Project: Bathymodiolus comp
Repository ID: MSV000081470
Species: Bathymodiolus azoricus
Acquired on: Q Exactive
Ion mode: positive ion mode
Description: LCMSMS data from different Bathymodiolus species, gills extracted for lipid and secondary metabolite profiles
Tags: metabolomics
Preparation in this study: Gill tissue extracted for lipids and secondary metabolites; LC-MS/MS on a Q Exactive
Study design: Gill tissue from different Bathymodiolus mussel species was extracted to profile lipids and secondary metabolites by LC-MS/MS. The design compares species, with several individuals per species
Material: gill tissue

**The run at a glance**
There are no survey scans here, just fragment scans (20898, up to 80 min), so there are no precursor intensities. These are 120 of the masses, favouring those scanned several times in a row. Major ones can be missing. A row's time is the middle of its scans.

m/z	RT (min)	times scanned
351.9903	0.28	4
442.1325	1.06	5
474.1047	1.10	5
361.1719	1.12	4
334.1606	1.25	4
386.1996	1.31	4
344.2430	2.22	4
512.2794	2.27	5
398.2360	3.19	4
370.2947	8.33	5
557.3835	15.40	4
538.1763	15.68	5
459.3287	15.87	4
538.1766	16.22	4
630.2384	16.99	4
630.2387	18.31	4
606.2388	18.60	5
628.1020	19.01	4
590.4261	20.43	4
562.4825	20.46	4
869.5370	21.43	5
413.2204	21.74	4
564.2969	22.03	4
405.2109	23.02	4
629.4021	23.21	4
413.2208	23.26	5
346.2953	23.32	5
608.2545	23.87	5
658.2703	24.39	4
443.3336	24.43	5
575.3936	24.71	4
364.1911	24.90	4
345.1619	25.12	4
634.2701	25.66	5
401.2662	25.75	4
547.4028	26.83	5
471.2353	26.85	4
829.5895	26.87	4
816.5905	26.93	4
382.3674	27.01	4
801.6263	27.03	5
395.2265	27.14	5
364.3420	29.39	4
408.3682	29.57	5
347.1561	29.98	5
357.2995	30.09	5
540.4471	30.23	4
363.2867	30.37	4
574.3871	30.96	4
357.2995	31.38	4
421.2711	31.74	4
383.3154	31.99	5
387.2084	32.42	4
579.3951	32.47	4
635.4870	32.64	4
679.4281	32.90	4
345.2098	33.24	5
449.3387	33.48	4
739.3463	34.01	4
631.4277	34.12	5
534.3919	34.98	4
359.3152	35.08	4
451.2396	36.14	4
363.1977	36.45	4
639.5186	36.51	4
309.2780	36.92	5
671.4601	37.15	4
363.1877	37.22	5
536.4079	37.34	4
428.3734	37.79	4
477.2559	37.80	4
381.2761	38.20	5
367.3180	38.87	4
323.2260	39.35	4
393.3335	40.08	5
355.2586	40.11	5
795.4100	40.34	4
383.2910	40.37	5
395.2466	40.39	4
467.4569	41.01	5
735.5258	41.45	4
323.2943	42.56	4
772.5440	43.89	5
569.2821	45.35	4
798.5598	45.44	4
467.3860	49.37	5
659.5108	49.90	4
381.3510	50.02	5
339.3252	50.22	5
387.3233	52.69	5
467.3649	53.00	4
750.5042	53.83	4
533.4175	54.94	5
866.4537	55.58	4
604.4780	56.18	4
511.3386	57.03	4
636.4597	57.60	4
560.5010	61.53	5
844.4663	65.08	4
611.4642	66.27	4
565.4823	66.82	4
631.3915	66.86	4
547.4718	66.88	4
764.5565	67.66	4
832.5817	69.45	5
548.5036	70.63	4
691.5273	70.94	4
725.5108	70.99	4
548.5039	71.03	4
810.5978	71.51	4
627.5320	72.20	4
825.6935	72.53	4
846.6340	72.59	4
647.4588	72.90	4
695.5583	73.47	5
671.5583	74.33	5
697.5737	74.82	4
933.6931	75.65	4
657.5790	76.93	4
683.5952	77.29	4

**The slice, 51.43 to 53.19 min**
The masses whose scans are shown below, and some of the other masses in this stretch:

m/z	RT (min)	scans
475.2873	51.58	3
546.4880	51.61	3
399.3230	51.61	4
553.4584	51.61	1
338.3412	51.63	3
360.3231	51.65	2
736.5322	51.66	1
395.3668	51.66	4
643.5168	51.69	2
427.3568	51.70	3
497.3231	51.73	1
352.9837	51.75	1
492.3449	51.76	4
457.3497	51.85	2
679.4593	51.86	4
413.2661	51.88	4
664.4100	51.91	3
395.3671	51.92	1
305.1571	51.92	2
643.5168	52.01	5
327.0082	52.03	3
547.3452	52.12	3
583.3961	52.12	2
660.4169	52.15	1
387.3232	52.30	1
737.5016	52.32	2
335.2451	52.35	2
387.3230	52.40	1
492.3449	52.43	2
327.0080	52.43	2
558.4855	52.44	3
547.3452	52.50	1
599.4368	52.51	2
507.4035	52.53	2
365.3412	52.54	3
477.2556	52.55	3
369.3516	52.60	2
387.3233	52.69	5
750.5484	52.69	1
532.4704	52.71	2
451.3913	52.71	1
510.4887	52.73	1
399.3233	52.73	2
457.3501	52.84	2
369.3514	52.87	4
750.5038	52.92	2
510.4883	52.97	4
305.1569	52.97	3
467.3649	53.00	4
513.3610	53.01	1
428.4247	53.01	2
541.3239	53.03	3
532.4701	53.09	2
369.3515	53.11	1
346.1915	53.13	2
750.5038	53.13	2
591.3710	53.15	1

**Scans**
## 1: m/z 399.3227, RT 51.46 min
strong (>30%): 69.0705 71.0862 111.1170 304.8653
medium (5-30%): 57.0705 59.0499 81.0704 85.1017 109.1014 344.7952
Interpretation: Small ions: 111.1170 C8H15+, 109.1014 C8H13+, 85.1017 C6H13+, 81.0704 C6H9+, 71.0862 C5H11+, 69.0705 C5H9+, 59.0499 C3H7O+, 57.0705 C4H9+.

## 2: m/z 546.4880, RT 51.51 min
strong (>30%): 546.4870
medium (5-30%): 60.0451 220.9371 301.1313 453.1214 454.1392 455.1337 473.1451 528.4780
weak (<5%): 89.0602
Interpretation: Tentative composition C35H64NO3+. This scan alone may not settle the call.

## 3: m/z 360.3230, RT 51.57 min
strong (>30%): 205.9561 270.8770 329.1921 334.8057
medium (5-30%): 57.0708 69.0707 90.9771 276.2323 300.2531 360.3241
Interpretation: Ion formula C22H43NNaO+; adduct and structure open. This ion alone may not settle the call.

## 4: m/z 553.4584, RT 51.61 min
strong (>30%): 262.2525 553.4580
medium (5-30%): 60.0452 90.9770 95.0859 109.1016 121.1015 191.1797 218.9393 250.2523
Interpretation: Small ions: 121.1015 C9H13+, 109.1016 C8H13+, 95.0859 C7H11+, 60.0452 C2H6NO+.

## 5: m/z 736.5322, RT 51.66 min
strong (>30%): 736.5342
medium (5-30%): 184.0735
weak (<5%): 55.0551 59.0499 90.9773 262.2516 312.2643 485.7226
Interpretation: Small ions: 59.0499 C3H7O+, 55.0551 C4H7+.

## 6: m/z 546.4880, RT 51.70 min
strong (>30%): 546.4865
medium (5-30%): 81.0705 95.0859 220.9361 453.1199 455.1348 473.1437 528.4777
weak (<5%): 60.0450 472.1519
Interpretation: Tentative composition C35H64NO3+.

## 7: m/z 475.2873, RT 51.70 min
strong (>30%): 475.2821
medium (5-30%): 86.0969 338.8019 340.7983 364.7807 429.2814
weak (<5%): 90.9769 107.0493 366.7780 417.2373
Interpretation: Small ions: 107.0493 C7H7O+, 86.0969 C5H12N+.

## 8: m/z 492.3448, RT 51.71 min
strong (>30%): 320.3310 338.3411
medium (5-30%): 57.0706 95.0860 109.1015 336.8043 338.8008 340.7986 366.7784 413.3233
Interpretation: Probably LPE O-20:2, C25H50NO6P, as [M+H]+.

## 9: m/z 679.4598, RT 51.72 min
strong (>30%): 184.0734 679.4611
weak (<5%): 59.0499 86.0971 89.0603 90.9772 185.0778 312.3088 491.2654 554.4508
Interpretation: Small ions: 89.0603 C4H9O2+, 86.0971 C5H12N+, 59.0499 C3H7O+.

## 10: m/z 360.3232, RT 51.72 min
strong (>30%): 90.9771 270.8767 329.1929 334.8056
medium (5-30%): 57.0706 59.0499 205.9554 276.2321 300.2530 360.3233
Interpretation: Ion formula C22H43NNaO+; adduct and structure open. This ion alone may not settle the call.

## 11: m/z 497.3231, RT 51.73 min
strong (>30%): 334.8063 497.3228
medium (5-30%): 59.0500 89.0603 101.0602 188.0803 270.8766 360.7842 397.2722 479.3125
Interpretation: Small ions: 101.0602 C5H9O2+, 89.0603 C4H9O2+. Possible markers: 89.0603 (polyethylene glycol unit).

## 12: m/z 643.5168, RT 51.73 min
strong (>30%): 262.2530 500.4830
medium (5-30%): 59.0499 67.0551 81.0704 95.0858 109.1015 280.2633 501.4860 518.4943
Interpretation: Tentatively CCCCCCCCCC=CCCC=CC(O)C(COP(=O)(O)CCN)NC(=O)CCCCCCCCCCCCCCC or a related isomer (C36H71N2O5P, [M+H]+).
Peaks:
- 518.4943 C34H64NO2+
- 500.4830 C34H62NO+
- 280.2633 C18H34NO+
- 262.2530 C18H32N+
- 109.1015 C8H13+
- 95.0858 C7H11+
- 81.0704 C6H9+
- 67.0551 C5H7+
- 59.0499 C3H7O+
Candidates for C36H71N2O5P [M+H]+, with the chance of each:
- CCCCCCCCCC=CCCC=CC(O)C(COP(=O)(O)CCN)NC(=O)CCCCCCCCCCCCCCC 0.38
- other 0.62

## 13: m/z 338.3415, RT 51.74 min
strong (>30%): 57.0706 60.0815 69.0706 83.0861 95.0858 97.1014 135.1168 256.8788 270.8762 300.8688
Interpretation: Ion formula C22H44NO+; adduct and structure open. May be an in-source fragment.
Peaks:
- 135.1168 C10H15+
- 97.1014 C7H13+
- 95.0858 C7H11+
- 83.0861 C6H11+
- 69.0706 C5H9+
- 60.0815 C3H10N+
- 57.0706 C4H9+

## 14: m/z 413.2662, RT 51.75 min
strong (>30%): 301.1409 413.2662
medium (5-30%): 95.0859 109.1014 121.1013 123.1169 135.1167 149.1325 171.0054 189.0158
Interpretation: Tentative composition C24H38NaO4+.
Peaks:
- 413.2662 precursor
- 301.1409 C16H22NaO4+
- 189.0158 C8H6NaO4+
- 149.1325 C11H17+
- 135.1167 C10H15+
- 123.1169 C9H15+
- 121.1013 C9H13+
- 109.1014 C8H13+
- 95.0859 C7H11+

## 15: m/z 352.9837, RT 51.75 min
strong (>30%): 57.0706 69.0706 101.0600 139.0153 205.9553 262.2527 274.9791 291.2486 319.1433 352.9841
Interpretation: Small ions: 101.0600 C5H9O2+, 69.0706 C5H9+, 57.0706 C4H9+.

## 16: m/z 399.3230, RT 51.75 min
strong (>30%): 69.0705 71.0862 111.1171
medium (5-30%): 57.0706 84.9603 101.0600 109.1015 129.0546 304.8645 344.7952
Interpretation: Tentative composition C27H43O2+.
Peaks:
- 111.1171 C8H15+
- 109.1015 C8H13+
- 101.0600 C5H9O2+
- 71.0862 C5H11+
- 69.0705 C5H9+
- 57.0706 C4H9+

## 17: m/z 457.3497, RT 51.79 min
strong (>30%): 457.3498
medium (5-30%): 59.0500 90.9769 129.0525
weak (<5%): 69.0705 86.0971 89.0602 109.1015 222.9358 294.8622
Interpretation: Small ions: 109.1015 C8H13+, 89.0602 C4H9O2+, 86.0971 C5H12N+, 69.0705 C5H9+. Possible markers: 89.0602 (polyethylene glycol unit).

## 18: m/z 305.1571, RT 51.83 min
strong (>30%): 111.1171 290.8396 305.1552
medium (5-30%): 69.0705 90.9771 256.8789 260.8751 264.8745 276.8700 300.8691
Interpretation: Small ions: 111.1171 C8H15+, 69.0705 C5H9+.

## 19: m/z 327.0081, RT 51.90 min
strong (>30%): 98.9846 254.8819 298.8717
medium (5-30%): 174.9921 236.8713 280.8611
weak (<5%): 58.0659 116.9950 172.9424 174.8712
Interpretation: Tentative composition C9H19Cl3O4P+.

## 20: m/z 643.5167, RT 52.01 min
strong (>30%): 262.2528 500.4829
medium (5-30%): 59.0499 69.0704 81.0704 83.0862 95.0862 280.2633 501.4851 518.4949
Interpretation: Tentatively CCCCCCCCCC=CCCC=CC(O)C(COP(=O)(O)CCN)NC(=O)CCCCCCCCCCCCCCC or a related isomer (C36H71N2O5P, [M+H]+). Class: Sphingolipids.
Peaks:
- 518.4949 C34H64NO2+
- 500.4829 C34H62NO+
- 280.2633 C18H34NO+
- 262.2528 C18H32N+
- 95.0862 C7H11+
- 83.0862 C6H11+
- 81.0704 C6H9+
- 69.0704 C5H9+
- 59.0499 C3H7O+
Candidates for C36H71N2O5P [M+H]+, with the chance of each:
- CCCCCCCCCC=CCCC=CC(O)C(COP(=O)(O)CCN)NC(=O)CCCCCCCCCCCCCCC 0.38
- other 0.62

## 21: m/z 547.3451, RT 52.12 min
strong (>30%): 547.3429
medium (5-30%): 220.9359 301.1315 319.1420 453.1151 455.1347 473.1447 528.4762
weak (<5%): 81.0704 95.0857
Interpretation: Small ions: 95.0857 C7H11+, 81.0704 C6H9+.

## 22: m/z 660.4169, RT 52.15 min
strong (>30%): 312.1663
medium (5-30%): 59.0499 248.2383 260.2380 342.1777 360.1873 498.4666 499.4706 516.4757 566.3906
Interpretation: Tentative composition C30H62NO14+. The call may need more than this one scan.
Peaks:
- 566.3906 C28H56NO10+
- 360.1873 C13H30NO10+
- 342.1777 C13H28NO9+
- 312.1663 C12H26NO8+
- 260.2380 C18H30N+
- 248.2383 C17H30N+
- 59.0499 C3H7O+

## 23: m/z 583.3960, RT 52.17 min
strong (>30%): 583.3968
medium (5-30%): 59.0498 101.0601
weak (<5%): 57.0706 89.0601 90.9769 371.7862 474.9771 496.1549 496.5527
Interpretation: Candidate ion formulas, none certain: C29H60O9P+ 0.65; C34H56NaO6+ 0.12; C31H55N2O8+ 0.10. Top candidate: [M+H]+ of C29H59O9P. Assuming C29H60O9P+: fragment formulas: 101.0601 C5H9O2+, 89.0601 C4H9O2+, 59.0498 C3H7O+, 57.0706 C4H9+.

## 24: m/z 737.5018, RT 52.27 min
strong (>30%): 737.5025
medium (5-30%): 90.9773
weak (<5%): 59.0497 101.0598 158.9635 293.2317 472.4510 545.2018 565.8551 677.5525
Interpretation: Small ions: 101.0598 C5H9O2+, 59.0497 C3H7O+.

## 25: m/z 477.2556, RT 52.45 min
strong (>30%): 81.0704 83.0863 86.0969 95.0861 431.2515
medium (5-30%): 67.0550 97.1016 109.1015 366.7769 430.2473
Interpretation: Precursor loses CH2O2 to 431.2515. Small ions: 109.1015 C8H13+, 97.1016 C7H13+, 95.0861 C7H11+, 86.0969 C5H12N+, 83.0863 C6H11+, 81.0704 C6H9+, 67.0550 C5H7+. Candidate ion formulas, none certain: C20H37N4O9+ 0.31.

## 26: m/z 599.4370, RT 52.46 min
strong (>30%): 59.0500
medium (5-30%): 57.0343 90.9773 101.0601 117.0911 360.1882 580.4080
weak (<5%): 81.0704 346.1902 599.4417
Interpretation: Tentatively CC(O)COC(C)COC(C)COC(C)COC(C)COCC(C)OCC(C)OCC(C)OCC(C)OCC(C)O or a related isomer (C30H62O11, [M+H]+).
Peaks:
- 599.4417 precursor
- 117.0911 C6H13O2+
- 101.0601 C5H9O2+
- 59.0500 C3H7O+
- 57.0343 C3H5O+

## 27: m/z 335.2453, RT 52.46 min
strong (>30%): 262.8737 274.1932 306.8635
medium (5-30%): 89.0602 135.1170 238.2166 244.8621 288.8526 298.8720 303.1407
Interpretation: Small ions: 135.1170 C10H15+, 89.0602 C4H9O2+.

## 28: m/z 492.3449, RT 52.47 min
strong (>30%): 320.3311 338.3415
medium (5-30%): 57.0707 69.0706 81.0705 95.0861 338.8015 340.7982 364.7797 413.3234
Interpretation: Probably LPE O-20:2, C25H50NO6P, as [M+H]+.
Peaks:
- 338.3415 C22H44NO+
- 320.3311 C22H42N+
- 95.0861 C7H11+
- 81.0705 C6H9+
- 69.0706 C5H9+
- 57.0707 C4H9+

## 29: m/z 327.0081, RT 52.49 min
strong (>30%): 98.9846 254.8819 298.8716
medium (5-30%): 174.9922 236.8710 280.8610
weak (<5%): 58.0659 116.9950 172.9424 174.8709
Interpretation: Tentative composition C9H19Cl3O4P+.

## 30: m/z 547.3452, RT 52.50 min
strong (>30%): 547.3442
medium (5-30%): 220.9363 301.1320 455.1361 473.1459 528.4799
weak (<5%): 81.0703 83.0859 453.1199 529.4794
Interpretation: Small ions: 83.0859 C6H11+, 81.0703 C6H9+.

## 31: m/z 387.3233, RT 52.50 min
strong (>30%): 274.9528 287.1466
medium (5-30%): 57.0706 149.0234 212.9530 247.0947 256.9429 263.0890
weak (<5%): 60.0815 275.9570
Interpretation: Ion formula C24H44NaO2+; adduct and structure open. This ion alone may not settle the call. Much of the strong signal is not assigned to this ion.

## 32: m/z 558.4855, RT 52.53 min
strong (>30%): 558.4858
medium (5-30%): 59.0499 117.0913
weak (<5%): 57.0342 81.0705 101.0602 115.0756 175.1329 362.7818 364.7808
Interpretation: Tentatively the lipid Cer 34:2;O2 (C34H65NO3, [M+Na]+). This ion alone may not settle the call.
Peaks:
- 558.4858 precursor
- 175.1329 C9H19O3+
- 117.0913 C6H13O2+
- 59.0499 C3H7O+
- 57.0342 C3H5O+

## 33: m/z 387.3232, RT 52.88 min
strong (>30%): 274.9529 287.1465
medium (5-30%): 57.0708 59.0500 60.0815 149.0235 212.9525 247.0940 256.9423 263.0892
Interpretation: Small ions: 60.0815 C3H10N+.

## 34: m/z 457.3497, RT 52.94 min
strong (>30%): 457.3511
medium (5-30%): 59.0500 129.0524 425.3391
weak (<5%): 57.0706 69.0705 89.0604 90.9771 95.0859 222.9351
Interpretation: Small ions: 95.0859 C7H11+, 89.0604 C4H9O2+, 69.0705 C5H9+, 57.0706 C4H9+.

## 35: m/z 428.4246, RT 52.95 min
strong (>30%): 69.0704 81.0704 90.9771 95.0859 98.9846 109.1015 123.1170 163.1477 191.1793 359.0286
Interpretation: Tentative composition C30H54N+.
Peaks:
- 191.1793 C14H23+
- 163.1477 C12H19+
- 123.1170 C9H15+
- 109.1015 C8H13+
- 95.0859 C7H11+
- 81.0704 C6H9+
- 69.0704 C5H9+

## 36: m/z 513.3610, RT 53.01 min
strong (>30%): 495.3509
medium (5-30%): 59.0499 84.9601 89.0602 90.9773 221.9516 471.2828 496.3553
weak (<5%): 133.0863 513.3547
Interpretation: Precursor loses H2O to 495.3509. Small ions: 89.0602 C4H9O2+, 59.0499 C3H7O+. Candidate ion formulas, none certain: C29H53O5S+ 0.36.

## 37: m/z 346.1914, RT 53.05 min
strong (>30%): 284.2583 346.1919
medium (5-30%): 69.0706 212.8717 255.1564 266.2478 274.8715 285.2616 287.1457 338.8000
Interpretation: Small ions: 69.0706 C5H9+.

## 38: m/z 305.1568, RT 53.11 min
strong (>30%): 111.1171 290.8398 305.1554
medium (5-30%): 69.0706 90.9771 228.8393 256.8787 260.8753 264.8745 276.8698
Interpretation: Small ions: 111.1171 C8H15+, 69.0706 C5H9+.

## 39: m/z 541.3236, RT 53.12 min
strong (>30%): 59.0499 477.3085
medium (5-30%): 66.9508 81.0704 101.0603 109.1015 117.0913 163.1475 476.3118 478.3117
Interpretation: Precursor loses CH2O2 + H2O to 477.3085. Small ions: 117.0913 C6H13O2+, 109.1015 C8H13+, 101.0603 C5H9O2+, 81.0704 C6H9+, 59.0499 C3H7O+. Candidate ion formulas, none certain: C26H45N4O8+ 0.22.

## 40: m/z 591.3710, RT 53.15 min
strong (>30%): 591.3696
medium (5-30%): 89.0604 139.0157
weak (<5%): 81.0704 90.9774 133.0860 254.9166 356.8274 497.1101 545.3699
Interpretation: Small ions: 133.0860 C6H13O3+, 89.0604 C4H9O2+, 81.0704 C6H9+. Possible markers: 133.0860 (polyethylene glycol unit), 89.0604 (polyethylene glycol unit).

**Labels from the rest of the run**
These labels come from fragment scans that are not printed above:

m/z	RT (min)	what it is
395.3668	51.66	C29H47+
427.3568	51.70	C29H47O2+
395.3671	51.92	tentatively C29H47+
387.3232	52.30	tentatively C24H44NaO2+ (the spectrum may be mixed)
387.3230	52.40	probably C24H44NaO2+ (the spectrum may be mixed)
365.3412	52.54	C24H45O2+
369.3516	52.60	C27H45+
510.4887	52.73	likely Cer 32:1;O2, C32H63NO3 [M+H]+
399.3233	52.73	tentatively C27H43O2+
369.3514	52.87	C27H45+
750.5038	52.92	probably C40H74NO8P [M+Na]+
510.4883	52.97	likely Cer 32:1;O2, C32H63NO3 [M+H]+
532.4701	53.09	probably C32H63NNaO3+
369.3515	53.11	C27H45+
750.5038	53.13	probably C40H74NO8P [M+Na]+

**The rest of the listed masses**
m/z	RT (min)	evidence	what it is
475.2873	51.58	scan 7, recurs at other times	unassigned (perhaps background, or a peak's tail)
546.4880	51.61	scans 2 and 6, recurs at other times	tentatively C35H64NO3+ (perhaps background, or a peak's tail)
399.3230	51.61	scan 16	tentatively C27H43O2+
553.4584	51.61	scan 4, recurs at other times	unassigned (perhaps background, or a peak's tail)
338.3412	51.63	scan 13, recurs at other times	C22H44NO+ (perhaps background, or a peak's tail)
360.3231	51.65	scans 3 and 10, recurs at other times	probably C22H43NNaO+ (perhaps background, or a peak's tail)
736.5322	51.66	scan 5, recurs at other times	unassigned (perhaps background, or a peak's tail)
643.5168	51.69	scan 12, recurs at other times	tentatively CCCCCCCCCC=CCCC=CC(O)C(COP(=O)(O)CCN)NC(=O)CCCCCCCCCCCCCCC or an isomer, C36H71N2O5P [M+H]+ (perhaps background, or a peak's tail)
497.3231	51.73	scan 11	unassigned
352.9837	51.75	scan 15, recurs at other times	unassigned (perhaps background, or a peak's tail)
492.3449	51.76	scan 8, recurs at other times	likely LPE O-20:2, C25H50NO6P [M+H]+ (perhaps background, or a peak's tail)
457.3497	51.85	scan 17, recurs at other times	unassigned (perhaps background, or a peak's tail)
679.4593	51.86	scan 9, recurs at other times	unassigned (perhaps background, or a peak's tail)
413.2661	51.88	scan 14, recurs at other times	tentatively C24H38NaO4+ (perhaps background, or a peak's tail)
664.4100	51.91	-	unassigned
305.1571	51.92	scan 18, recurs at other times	unassigned (perhaps background, or a peak's tail)
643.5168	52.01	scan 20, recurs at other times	tentatively CCCCCCCCCC=CCCC=CC(O)C(COP(=O)(O)CCN)NC(=O)CCCCCCCCCCCCCCC or an isomer, C36H71N2O5P [M+H]+ (perhaps background, or a peak's tail)
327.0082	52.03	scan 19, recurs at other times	tentatively C9H19Cl3O4P+ (perhaps background, or a peak's tail)
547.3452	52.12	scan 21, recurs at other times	unassigned (perhaps background, or a peak's tail)
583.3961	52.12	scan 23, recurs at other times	unassigned (perhaps background, or a peak's tail)
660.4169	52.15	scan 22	tentatively C30H62NO14+
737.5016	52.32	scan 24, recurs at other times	unassigned (perhaps background, or a peak's tail)
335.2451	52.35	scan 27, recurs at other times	unassigned (perhaps background, or a peak's tail)
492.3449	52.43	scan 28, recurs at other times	likely LPE O-20:2, C25H50NO6P [M+H]+ (perhaps background, or a peak's tail)
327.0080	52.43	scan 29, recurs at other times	tentatively C9H19Cl3O4P+ (perhaps background, or a peak's tail)
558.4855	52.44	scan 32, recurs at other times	tentatively Cer 34:2;O2, C34H65NO3 [M+Na]+ (perhaps background, or a peak's tail)
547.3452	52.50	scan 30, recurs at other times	unassigned (perhaps background, or a peak's tail)
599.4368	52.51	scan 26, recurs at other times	tentatively CC(O)COC(C)COC(C)COC(C)COC(C)COCC(C)OCC(C)OCC(C)OCC(C)OCC(C)O or an isomer, C30H62O11 [M+H]+, usually a lab contaminant (perhaps background, or a peak's tail)
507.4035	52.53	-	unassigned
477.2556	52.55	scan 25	unassigned
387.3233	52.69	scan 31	probably C24H44NaO2+ (the spectrum may be mixed)
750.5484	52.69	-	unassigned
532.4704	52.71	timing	probably [M+Na]+ of the molecule that gives 510.4887 (likely Cer 32:1;O2)
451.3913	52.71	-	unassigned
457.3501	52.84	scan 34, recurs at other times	unassigned (perhaps background, or a peak's tail)
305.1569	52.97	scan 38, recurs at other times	unassigned (perhaps background, or a peak's tail)
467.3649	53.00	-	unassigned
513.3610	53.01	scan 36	unassigned
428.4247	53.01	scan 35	tentatively C30H54N+
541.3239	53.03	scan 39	unassigned
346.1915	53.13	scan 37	unassigned
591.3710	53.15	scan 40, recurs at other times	unassigned (perhaps background, or a peak's tail)

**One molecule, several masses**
- At 52.73 min, 2 masses probably come from one molecule, likely Cer 32:1;O2 (C32H63NO3): 510.4887 [M+H]+ and 532.4704 [M+Na]+.